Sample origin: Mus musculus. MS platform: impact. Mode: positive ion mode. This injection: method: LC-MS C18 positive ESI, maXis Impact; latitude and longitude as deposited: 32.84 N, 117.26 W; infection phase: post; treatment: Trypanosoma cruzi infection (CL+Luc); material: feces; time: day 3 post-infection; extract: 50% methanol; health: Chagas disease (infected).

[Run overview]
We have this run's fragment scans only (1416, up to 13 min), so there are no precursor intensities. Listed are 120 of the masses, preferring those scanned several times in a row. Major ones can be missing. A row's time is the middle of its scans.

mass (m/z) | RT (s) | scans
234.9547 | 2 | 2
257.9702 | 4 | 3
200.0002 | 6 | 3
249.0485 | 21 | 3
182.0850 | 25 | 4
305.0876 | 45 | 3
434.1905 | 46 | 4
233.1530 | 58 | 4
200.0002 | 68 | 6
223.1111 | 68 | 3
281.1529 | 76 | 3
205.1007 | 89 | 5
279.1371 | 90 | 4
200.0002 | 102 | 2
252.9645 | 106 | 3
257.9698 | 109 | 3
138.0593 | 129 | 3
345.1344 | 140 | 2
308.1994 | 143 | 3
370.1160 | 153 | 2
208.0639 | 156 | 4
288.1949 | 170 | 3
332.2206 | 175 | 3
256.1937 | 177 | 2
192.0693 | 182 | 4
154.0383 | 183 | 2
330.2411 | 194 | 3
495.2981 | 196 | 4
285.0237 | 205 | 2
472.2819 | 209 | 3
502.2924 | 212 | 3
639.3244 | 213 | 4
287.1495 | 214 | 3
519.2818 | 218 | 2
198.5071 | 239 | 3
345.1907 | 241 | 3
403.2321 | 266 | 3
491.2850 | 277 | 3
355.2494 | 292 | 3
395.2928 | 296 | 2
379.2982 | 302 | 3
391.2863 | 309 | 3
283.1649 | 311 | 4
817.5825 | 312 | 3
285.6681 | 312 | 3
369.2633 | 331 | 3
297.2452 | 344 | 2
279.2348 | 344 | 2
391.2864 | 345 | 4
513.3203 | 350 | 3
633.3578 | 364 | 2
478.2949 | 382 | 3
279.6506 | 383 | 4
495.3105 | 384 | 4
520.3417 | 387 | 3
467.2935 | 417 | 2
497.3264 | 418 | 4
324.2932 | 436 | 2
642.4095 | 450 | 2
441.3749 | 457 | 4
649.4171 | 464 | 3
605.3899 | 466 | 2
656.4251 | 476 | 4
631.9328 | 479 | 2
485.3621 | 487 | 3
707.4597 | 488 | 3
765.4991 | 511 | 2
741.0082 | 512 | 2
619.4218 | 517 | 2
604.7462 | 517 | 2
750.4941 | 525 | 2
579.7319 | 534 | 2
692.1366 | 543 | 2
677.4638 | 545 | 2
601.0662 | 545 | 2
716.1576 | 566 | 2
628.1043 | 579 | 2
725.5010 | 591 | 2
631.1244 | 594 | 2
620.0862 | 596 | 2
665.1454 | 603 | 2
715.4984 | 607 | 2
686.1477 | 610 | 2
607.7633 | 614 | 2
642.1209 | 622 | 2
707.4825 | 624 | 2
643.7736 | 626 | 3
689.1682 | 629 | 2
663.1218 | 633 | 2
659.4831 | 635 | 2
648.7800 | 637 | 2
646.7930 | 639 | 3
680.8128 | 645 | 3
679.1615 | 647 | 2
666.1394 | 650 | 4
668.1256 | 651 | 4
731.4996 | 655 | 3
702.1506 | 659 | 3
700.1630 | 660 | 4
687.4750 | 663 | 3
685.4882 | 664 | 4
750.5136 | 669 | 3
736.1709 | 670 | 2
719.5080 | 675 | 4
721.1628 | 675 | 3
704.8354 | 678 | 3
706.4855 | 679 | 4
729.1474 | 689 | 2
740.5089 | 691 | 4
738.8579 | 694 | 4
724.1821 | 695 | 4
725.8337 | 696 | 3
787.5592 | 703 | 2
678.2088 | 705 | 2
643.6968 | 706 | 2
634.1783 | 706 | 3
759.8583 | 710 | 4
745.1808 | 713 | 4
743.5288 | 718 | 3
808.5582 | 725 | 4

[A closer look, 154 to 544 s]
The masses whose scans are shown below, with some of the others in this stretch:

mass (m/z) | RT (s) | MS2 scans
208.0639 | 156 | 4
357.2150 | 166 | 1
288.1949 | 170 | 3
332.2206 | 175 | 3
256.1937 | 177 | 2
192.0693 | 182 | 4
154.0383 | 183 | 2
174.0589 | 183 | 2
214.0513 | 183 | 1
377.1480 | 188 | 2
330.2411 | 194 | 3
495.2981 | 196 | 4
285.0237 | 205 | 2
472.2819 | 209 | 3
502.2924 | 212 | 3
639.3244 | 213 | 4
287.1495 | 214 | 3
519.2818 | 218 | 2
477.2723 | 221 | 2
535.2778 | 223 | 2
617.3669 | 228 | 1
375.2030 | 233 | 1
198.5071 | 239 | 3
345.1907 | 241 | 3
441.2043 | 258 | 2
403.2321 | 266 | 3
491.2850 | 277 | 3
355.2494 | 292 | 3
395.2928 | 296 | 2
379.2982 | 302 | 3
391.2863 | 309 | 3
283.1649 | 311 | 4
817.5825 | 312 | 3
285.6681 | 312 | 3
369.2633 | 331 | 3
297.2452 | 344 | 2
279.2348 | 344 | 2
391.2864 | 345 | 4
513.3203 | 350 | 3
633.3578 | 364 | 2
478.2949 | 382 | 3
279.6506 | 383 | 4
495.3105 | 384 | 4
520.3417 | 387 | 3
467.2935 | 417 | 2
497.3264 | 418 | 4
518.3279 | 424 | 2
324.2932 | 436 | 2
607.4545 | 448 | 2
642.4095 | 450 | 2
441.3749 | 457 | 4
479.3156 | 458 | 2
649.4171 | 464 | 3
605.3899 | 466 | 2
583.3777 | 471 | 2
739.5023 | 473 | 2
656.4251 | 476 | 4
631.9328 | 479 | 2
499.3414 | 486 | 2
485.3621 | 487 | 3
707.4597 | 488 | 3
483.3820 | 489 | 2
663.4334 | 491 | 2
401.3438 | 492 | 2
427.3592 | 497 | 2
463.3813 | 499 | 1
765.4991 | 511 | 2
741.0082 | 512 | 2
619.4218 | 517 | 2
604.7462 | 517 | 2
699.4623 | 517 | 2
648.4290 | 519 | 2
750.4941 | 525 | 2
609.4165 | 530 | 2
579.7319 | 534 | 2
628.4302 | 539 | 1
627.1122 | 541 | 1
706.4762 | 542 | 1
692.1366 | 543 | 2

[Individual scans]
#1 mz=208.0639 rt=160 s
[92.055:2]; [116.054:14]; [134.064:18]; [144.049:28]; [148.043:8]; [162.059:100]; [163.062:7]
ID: Ion formula C7H14NO4S+; adduct and structure open. Class: Carboxylic acids and derivatives.
Peaks: m/z 116.054 C5H10NS+; m/z 134.064 C5H12NOS+; m/z 144.049 C6H10NOS+; m/z 148.043 C5H10NO2S+; m/z 162.059 C6H12NO2S+

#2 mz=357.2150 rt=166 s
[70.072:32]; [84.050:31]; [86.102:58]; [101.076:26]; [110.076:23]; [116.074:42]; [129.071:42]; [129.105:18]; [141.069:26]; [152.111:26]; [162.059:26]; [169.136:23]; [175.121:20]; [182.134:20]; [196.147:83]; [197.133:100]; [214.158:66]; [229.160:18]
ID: Likely formula C16H28N4O5 ([M+H]+, ion C16H29N4O5+).
Peaks: m/z 129.071 C10H9+; m/z 169.136 C9H17N2O+

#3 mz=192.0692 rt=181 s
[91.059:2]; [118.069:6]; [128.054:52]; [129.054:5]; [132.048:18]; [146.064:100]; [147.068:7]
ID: [M+H]+ of C7H13NO3S; best candidate, uncertain: N-acetyl-dl-methionine, CSCCC(NC(C)=O)C(=O)O. Class: Carboxylic acids and derivatives.
Peaks: m/z 118.069 C5H12NS+; m/z 128.054 C6H10NS+; m/z 132.048 C5H10NOS+; m/z 146.064 C6H12NOS+
Chance of each structure for C7H13NO3S [M+H]+: 0.52 N-acetyl-dl-methionine, CSCCC(NC(C)=O)C(=O)O; 0.05 CC(=O)CNC(CCS)C(=O)O; 0.43 other

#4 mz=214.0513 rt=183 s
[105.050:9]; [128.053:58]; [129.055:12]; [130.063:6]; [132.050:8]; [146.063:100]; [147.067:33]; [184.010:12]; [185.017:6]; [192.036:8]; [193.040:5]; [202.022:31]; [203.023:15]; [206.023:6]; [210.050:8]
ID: Appears at about the same time as scan 3, and the two masses fit one molecule, C7H13NO3S, as [M+H]+ there and [M+Na]+ here. The ion is then C7H13NNaO3S+.
Peaks: m/z 128.053 C6H10NS+; m/z 132.050 C5H10NOS+; m/z 146.063 C6H12NOS+

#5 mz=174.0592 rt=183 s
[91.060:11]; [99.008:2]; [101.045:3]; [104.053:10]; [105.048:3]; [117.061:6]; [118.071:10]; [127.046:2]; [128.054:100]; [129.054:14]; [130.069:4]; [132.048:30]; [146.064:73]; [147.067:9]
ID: Comes out with scan 3, and the two masses fit one molecule, C7H13NO3S, as [M+H]+ there and [M+H-H2O]+ here. The ion is then C7H12NO2S+.
Peaks: m/z 91.060 C4H11S+; m/z 104.053 C4H10NS+; m/z 118.071 C5H12NS+; m/z 128.054 C6H10NS+; m/z 130.069 C6H12NS+; m/z 132.048 C5H10NOS+; m/z 146.064 C6H12NOS+
Chance of each structure for C7H13NO3S [M+H-H2O]+: 0.21 N-acetyl-dl-methionine, CSCCC(NC(C)=O)C(=O)O; 0.79 other

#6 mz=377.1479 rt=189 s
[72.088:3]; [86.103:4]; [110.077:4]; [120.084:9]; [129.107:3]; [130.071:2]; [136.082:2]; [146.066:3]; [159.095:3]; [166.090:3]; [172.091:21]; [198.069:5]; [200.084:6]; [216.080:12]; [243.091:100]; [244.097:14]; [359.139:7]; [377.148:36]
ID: Level 3: C17H20N4O6 | [M+H]+ | Riboflavin or isomer | Cc1cc2nc3c(=O)[nH]c(=O)nc-3n(CC(O)C(O)C(O)CO)c2cc1C. (Organoheterocyclic compounds / Pteridines and derivatives).
Peaks: m/z 359.139 C17H19N4O5+; m/z 377.148 C17H21N4O6+ (precursor)

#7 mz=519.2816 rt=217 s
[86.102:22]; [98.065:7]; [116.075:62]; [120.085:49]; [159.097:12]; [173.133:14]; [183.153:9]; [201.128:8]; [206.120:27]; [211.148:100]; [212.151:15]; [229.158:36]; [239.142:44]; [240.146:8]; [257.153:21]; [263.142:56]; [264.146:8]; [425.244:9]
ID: Likely formula C26H38N4O7 ([M+H]+, ion C26H39N4O7+). Class: Carboxylic acids and derivatives.
Peaks: m/z 173.133 C13H17+; m/z 201.128 C14H17O+; m/z 206.120 C12H16NO2+; m/z 211.148 C16H19+; m/z 229.158 C11H21N2O3+

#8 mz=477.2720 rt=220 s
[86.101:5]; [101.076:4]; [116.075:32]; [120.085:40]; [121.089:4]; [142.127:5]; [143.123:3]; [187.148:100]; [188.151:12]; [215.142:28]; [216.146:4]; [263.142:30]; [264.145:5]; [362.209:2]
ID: Likely formula C24H36N4O6 ([M+H]+, ion C24H37N4O6+). Class: Polypeptides.
Peaks: m/z 187.148 C14H19+; m/z 263.142 C14H19N2O3+
Chance of each structure for C24H36N4O6 [M+H]+: 0.13 CCC(C)C(NC(=O)C(N)C(C)O)C(=O)NC(Cc1ccccc1)C(=O)N1CCCC1C(=O)O (in silico); 0.08 CC(C)CC(NC(=O)C(N)C(C)O)C(=O)NC(Cc1ccccc1)C(=O)N1CCCC1C(=O)O (in silico); 0.79 other

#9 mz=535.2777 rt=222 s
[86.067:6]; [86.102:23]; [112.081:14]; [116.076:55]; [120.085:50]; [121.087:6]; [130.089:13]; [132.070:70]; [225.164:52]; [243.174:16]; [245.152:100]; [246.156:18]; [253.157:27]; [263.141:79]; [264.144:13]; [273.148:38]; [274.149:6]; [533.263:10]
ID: Likely formula C26H38N4O8 ([M+H]+, ion C26H39N4O8+). Class: Polypeptides.
Peaks: m/z 225.164 C17H21+; m/z 245.152 C11H21N2O4+; m/z 253.157 C13H21N2O3+; m/z 263.141 C14H19N2O3+

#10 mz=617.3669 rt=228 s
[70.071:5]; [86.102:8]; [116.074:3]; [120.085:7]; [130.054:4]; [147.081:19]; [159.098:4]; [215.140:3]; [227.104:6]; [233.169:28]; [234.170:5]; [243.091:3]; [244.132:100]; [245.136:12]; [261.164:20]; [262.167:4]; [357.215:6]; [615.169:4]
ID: Likely formula C31H48N6O7 ([M+H]+, ion C31H49N6O7+). Class: Polypeptides.
Peaks: m/z 147.081 C10H11O+; m/z 261.164 C20H21+

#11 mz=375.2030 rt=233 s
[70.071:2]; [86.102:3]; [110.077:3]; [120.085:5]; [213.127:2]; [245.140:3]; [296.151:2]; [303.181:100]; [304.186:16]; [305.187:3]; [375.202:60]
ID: Likely formula C16H32O8 ([M+Na]+, ion C16H32NaO8+). Class: Carboxylic acids and derivatives.
Chance of each structure for C16H32O8 [M+Na]+: 0.10 CCCOCCOCCOCCOCCOCCOCCC(=O)O; 0.08 CC(C)OCCOCCOCCOCCOCCOCCC(=O)O; 0.82 other

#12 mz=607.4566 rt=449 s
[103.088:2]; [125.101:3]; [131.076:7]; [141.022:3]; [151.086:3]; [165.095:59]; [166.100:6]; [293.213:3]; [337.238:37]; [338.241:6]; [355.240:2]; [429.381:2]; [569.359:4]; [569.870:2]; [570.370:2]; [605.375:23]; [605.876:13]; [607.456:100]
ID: Tentative composition C34H64NaO7+. This scan alone may not settle the call.

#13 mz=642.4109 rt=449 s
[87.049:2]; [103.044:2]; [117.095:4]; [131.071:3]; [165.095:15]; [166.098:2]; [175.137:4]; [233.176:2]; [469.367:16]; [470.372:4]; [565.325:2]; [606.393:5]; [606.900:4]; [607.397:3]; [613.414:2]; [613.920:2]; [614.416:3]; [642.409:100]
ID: Mass differences fit CO to 614.416, 2 H2O to 606.393. No formula scored well. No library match.

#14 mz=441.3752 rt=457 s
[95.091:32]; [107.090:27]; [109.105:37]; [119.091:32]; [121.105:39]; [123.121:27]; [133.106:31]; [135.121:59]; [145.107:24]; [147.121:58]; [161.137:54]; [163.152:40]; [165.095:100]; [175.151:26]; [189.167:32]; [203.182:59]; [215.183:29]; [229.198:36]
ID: Ion formula C30H49O2+; adduct and structure open. This scan alone may not settle the call. Some main peaks are unassigned, so the spectrum may be mixed.

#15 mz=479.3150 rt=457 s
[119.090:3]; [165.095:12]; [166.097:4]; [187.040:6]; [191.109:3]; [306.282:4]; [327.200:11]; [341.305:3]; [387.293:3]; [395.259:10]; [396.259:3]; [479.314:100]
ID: Likely formula C29H44O4 ([M+Na]+, ion C29H44NaO4+).
Peaks: m/z 187.040 C11H7O3+; m/z 191.109 C12H15O2+; m/z 327.200 C21H27O3+; m/z 341.305 C21H41O3+; m/z 387.293 C25H39O3+; m/z 479.314 C29H44NaO4+ (precursor)
Chance of each structure for C29H44O4 [M+Na]+: 0.08 CC(C)=CC(O)C(O)C(C)=CCCC(C)=CCCC1(C)CCc2c(C)c(O)c(C)c(C)c2O1 (in silico); 0.04 CC(=CCCC(C)=CCCC1(C)CCc2c(C)c(O)c(C)c(C)c2O1)CCC=C(CO)CO; 0.88 other

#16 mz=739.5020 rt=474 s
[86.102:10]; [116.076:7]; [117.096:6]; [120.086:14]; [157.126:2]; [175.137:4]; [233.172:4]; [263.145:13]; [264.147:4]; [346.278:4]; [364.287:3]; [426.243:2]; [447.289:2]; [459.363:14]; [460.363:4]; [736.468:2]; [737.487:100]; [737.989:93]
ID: Ion formula C42H67N4O7+; adduct and structure open. This scan alone may not settle the call.

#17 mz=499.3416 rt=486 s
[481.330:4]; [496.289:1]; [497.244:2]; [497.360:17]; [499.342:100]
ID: Tentative composition C29H48NaO5+. This scan alone may not settle the call.

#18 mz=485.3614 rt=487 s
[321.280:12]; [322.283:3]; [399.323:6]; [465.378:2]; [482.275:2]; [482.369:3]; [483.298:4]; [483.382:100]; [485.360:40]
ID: Ion formula C29H50NaO4+; adduct and structure open. This ion alone may not settle the call. Some main peaks are unassigned, so the spectrum may be mixed.

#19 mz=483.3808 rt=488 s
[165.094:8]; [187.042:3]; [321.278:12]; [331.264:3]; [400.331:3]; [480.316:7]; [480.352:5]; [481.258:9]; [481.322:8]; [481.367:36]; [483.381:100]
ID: Tentative composition C30H52NaO3+. This scan alone may not settle the call.

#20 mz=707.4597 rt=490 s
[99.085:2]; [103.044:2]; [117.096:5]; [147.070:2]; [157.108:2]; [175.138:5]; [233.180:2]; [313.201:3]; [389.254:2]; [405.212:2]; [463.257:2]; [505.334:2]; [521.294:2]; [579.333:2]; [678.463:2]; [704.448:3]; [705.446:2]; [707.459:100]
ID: Tentative composition C34H68NaO13+. This scan alone may not settle the call.

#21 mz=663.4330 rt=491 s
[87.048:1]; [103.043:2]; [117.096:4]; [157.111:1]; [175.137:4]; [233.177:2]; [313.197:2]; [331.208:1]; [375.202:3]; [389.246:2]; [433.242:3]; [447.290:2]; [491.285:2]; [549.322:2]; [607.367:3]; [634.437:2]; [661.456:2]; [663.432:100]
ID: Mass differences fit C4H8 to 607.367. No formula scored well. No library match.

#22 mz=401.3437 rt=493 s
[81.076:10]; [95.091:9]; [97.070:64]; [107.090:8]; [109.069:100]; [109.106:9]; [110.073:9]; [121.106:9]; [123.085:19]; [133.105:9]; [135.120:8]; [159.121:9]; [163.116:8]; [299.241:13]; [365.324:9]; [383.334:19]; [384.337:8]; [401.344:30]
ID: Likely formula C27H44O2 ([M+H]+, ion C27H45O2+). Some main peaks are unassigned, so the spectrum may be mixed.

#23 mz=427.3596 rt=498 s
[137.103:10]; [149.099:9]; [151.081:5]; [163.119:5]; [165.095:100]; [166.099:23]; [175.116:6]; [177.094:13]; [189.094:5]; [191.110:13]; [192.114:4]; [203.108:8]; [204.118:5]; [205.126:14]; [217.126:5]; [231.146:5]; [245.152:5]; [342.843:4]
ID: Ion formula C29H47O2+; adduct and structure open. This scan alone may not settle the call. Some main peaks are unassigned, so the spectrum may be mixed.

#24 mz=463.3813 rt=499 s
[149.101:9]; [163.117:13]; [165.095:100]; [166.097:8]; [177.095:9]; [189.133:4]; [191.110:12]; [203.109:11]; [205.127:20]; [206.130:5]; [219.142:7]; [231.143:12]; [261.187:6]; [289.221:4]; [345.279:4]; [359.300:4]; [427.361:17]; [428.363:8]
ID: Tentative composition C29H51O4+. This ion alone may not settle the call. Some main peaks are unassigned, so the spectrum may be mixed.

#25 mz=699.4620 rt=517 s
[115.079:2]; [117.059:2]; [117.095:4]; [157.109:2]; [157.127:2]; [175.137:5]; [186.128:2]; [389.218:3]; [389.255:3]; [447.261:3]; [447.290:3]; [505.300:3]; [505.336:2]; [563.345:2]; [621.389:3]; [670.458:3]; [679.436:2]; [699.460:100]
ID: No formula scored well. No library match.

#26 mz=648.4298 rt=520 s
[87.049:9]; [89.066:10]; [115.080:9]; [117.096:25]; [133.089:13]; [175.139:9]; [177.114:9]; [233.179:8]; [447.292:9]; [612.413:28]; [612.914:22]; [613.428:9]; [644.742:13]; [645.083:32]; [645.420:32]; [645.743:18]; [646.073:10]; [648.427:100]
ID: Mass differences fit 2 H2O to 612.413. No formula scored well. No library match.

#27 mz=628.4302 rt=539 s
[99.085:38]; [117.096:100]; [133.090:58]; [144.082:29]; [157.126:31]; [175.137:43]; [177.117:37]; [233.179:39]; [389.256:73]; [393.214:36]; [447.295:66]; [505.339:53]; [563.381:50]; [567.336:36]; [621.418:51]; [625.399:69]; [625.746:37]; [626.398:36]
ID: Reads as siloxane background ion. This scan alone may not settle the call.

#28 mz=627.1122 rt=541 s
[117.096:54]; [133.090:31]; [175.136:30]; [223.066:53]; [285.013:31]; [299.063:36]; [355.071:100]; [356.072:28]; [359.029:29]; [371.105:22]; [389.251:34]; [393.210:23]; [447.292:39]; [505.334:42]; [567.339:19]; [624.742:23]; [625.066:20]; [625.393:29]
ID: Reads as siloxane background ion.

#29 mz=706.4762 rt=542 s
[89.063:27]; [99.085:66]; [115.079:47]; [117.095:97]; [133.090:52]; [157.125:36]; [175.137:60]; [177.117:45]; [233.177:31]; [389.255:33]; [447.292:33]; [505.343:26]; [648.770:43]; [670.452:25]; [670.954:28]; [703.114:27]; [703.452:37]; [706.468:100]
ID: Mass differences fit 2 H2O to 670.452. No formula scored well. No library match.

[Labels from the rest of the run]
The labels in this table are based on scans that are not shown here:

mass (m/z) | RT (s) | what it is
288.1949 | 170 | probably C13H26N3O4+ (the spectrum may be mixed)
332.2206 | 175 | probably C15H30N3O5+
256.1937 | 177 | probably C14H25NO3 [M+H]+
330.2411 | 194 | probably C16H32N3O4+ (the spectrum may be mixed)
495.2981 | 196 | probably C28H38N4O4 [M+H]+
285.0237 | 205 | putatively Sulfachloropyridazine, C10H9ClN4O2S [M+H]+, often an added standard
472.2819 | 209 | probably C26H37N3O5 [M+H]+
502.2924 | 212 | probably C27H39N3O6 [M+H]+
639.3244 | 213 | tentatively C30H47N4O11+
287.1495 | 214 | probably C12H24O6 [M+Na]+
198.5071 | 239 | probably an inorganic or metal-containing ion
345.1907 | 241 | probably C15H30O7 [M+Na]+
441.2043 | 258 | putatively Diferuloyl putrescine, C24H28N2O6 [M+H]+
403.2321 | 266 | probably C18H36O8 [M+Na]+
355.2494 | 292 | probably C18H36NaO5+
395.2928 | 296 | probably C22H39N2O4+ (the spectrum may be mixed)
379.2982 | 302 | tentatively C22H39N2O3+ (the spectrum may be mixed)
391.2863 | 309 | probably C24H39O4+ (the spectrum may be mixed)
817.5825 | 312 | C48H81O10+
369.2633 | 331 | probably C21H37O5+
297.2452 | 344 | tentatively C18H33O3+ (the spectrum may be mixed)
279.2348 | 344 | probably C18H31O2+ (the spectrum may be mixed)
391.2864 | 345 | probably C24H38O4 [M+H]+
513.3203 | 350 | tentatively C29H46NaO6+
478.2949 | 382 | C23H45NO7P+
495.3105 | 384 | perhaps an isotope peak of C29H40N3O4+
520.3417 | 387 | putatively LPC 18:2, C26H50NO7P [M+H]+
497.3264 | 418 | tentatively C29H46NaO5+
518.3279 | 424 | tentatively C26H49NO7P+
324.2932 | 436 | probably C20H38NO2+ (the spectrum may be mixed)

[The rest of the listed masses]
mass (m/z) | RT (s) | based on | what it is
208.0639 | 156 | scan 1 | C7H14NO4S+
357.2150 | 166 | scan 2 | probably C16H28N4O5 [M+H]+
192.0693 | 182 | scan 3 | tentatively N-acetyl-dl-methionine, C7H13NO3S [M+H]+
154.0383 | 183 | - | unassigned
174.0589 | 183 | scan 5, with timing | probably [M+H-H2O]+ of the molecule that gives 192.0693 (tentatively N-acetyl-dl-methionine)
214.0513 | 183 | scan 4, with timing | probably [M+Na]+ of the molecule that gives 192.0693 (tentatively N-acetyl-dl-methionine)
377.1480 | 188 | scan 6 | tentatively Riboflavin or an isomer, C17H20N4O6 [M+H]+
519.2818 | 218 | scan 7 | probably C26H38N4O7 [M+H]+
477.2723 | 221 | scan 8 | probably C24H36N4O6 [M+H]+
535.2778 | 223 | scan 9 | probably C26H38N4O8 [M+H]+
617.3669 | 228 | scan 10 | probably C31H48N6O7 [M+H]+
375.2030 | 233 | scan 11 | probably C16H32O8 [M+Na]+
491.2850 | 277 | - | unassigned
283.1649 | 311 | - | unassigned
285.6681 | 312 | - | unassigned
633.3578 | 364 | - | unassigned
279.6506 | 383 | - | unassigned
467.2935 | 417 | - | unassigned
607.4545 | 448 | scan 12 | tentatively C34H64NaO7+
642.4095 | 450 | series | likely a PEG-type polymer or detergent, one of a series with steps of C2H4O
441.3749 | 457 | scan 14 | probably C30H49O2+ (the spectrum may be mixed)
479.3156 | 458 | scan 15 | probably C29H44O4 [M+Na]+
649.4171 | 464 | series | likely a PEG-type polymer or detergent, one of a series with steps of C2H4O
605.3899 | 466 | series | likely a PEG-type polymer or detergent, one of a series with steps of C2H4O
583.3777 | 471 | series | likely a PEG-type polymer or detergent, one of a series with steps of C2H4O
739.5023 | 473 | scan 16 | probably C42H67N4O7+
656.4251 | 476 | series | likely a PEG-type polymer or detergent, one of a series with steps of C2H4O
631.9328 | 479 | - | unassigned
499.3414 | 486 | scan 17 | tentatively C29H48NaO5+
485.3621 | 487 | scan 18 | probably C29H50NaO4+ (the spectrum may be mixed)
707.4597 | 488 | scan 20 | tentatively C34H68NaO13+
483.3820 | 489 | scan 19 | tentatively C30H52NaO3+
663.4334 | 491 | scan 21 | unassigned
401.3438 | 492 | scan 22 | probably C27H44O2 [M+H]+ (the spectrum may be mixed)
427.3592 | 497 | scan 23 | probably C29H47O2+ (the spectrum may be mixed)
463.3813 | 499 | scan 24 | tentatively C29H51O4+ (the spectrum may be mixed)
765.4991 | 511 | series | likely a PEG-type polymer or detergent, one of a series with steps of C2H4O
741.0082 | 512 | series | likely a PEG-type polymer or detergent, one of a series with steps of C2H4O
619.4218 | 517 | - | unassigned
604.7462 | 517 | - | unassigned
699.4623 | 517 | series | likely a PEG-type polymer or detergent, one of a series with steps of C2H4O
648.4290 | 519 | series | likely a PEG-type polymer or detergent, one of a series with steps of C2H4O
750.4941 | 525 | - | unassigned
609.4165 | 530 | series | likely a PEG-type polymer or detergent, one of a series with steps of C2H4O
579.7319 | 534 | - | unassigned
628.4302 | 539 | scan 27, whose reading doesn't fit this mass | unassigned
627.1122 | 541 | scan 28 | probably a siloxane background ion
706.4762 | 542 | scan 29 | unassigned
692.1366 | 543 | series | likely a PEG-type polymer or detergent, one of a series with steps of C2H4O

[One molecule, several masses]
- At 182 s, 3 masses probably come from one molecule, tentatively N-acetyl-dl-methionine (C7H13NO3S): 192.0693 [M+H]+, 214.0513 [M+Na]+ and 174.0589 [M+H-H2O]+.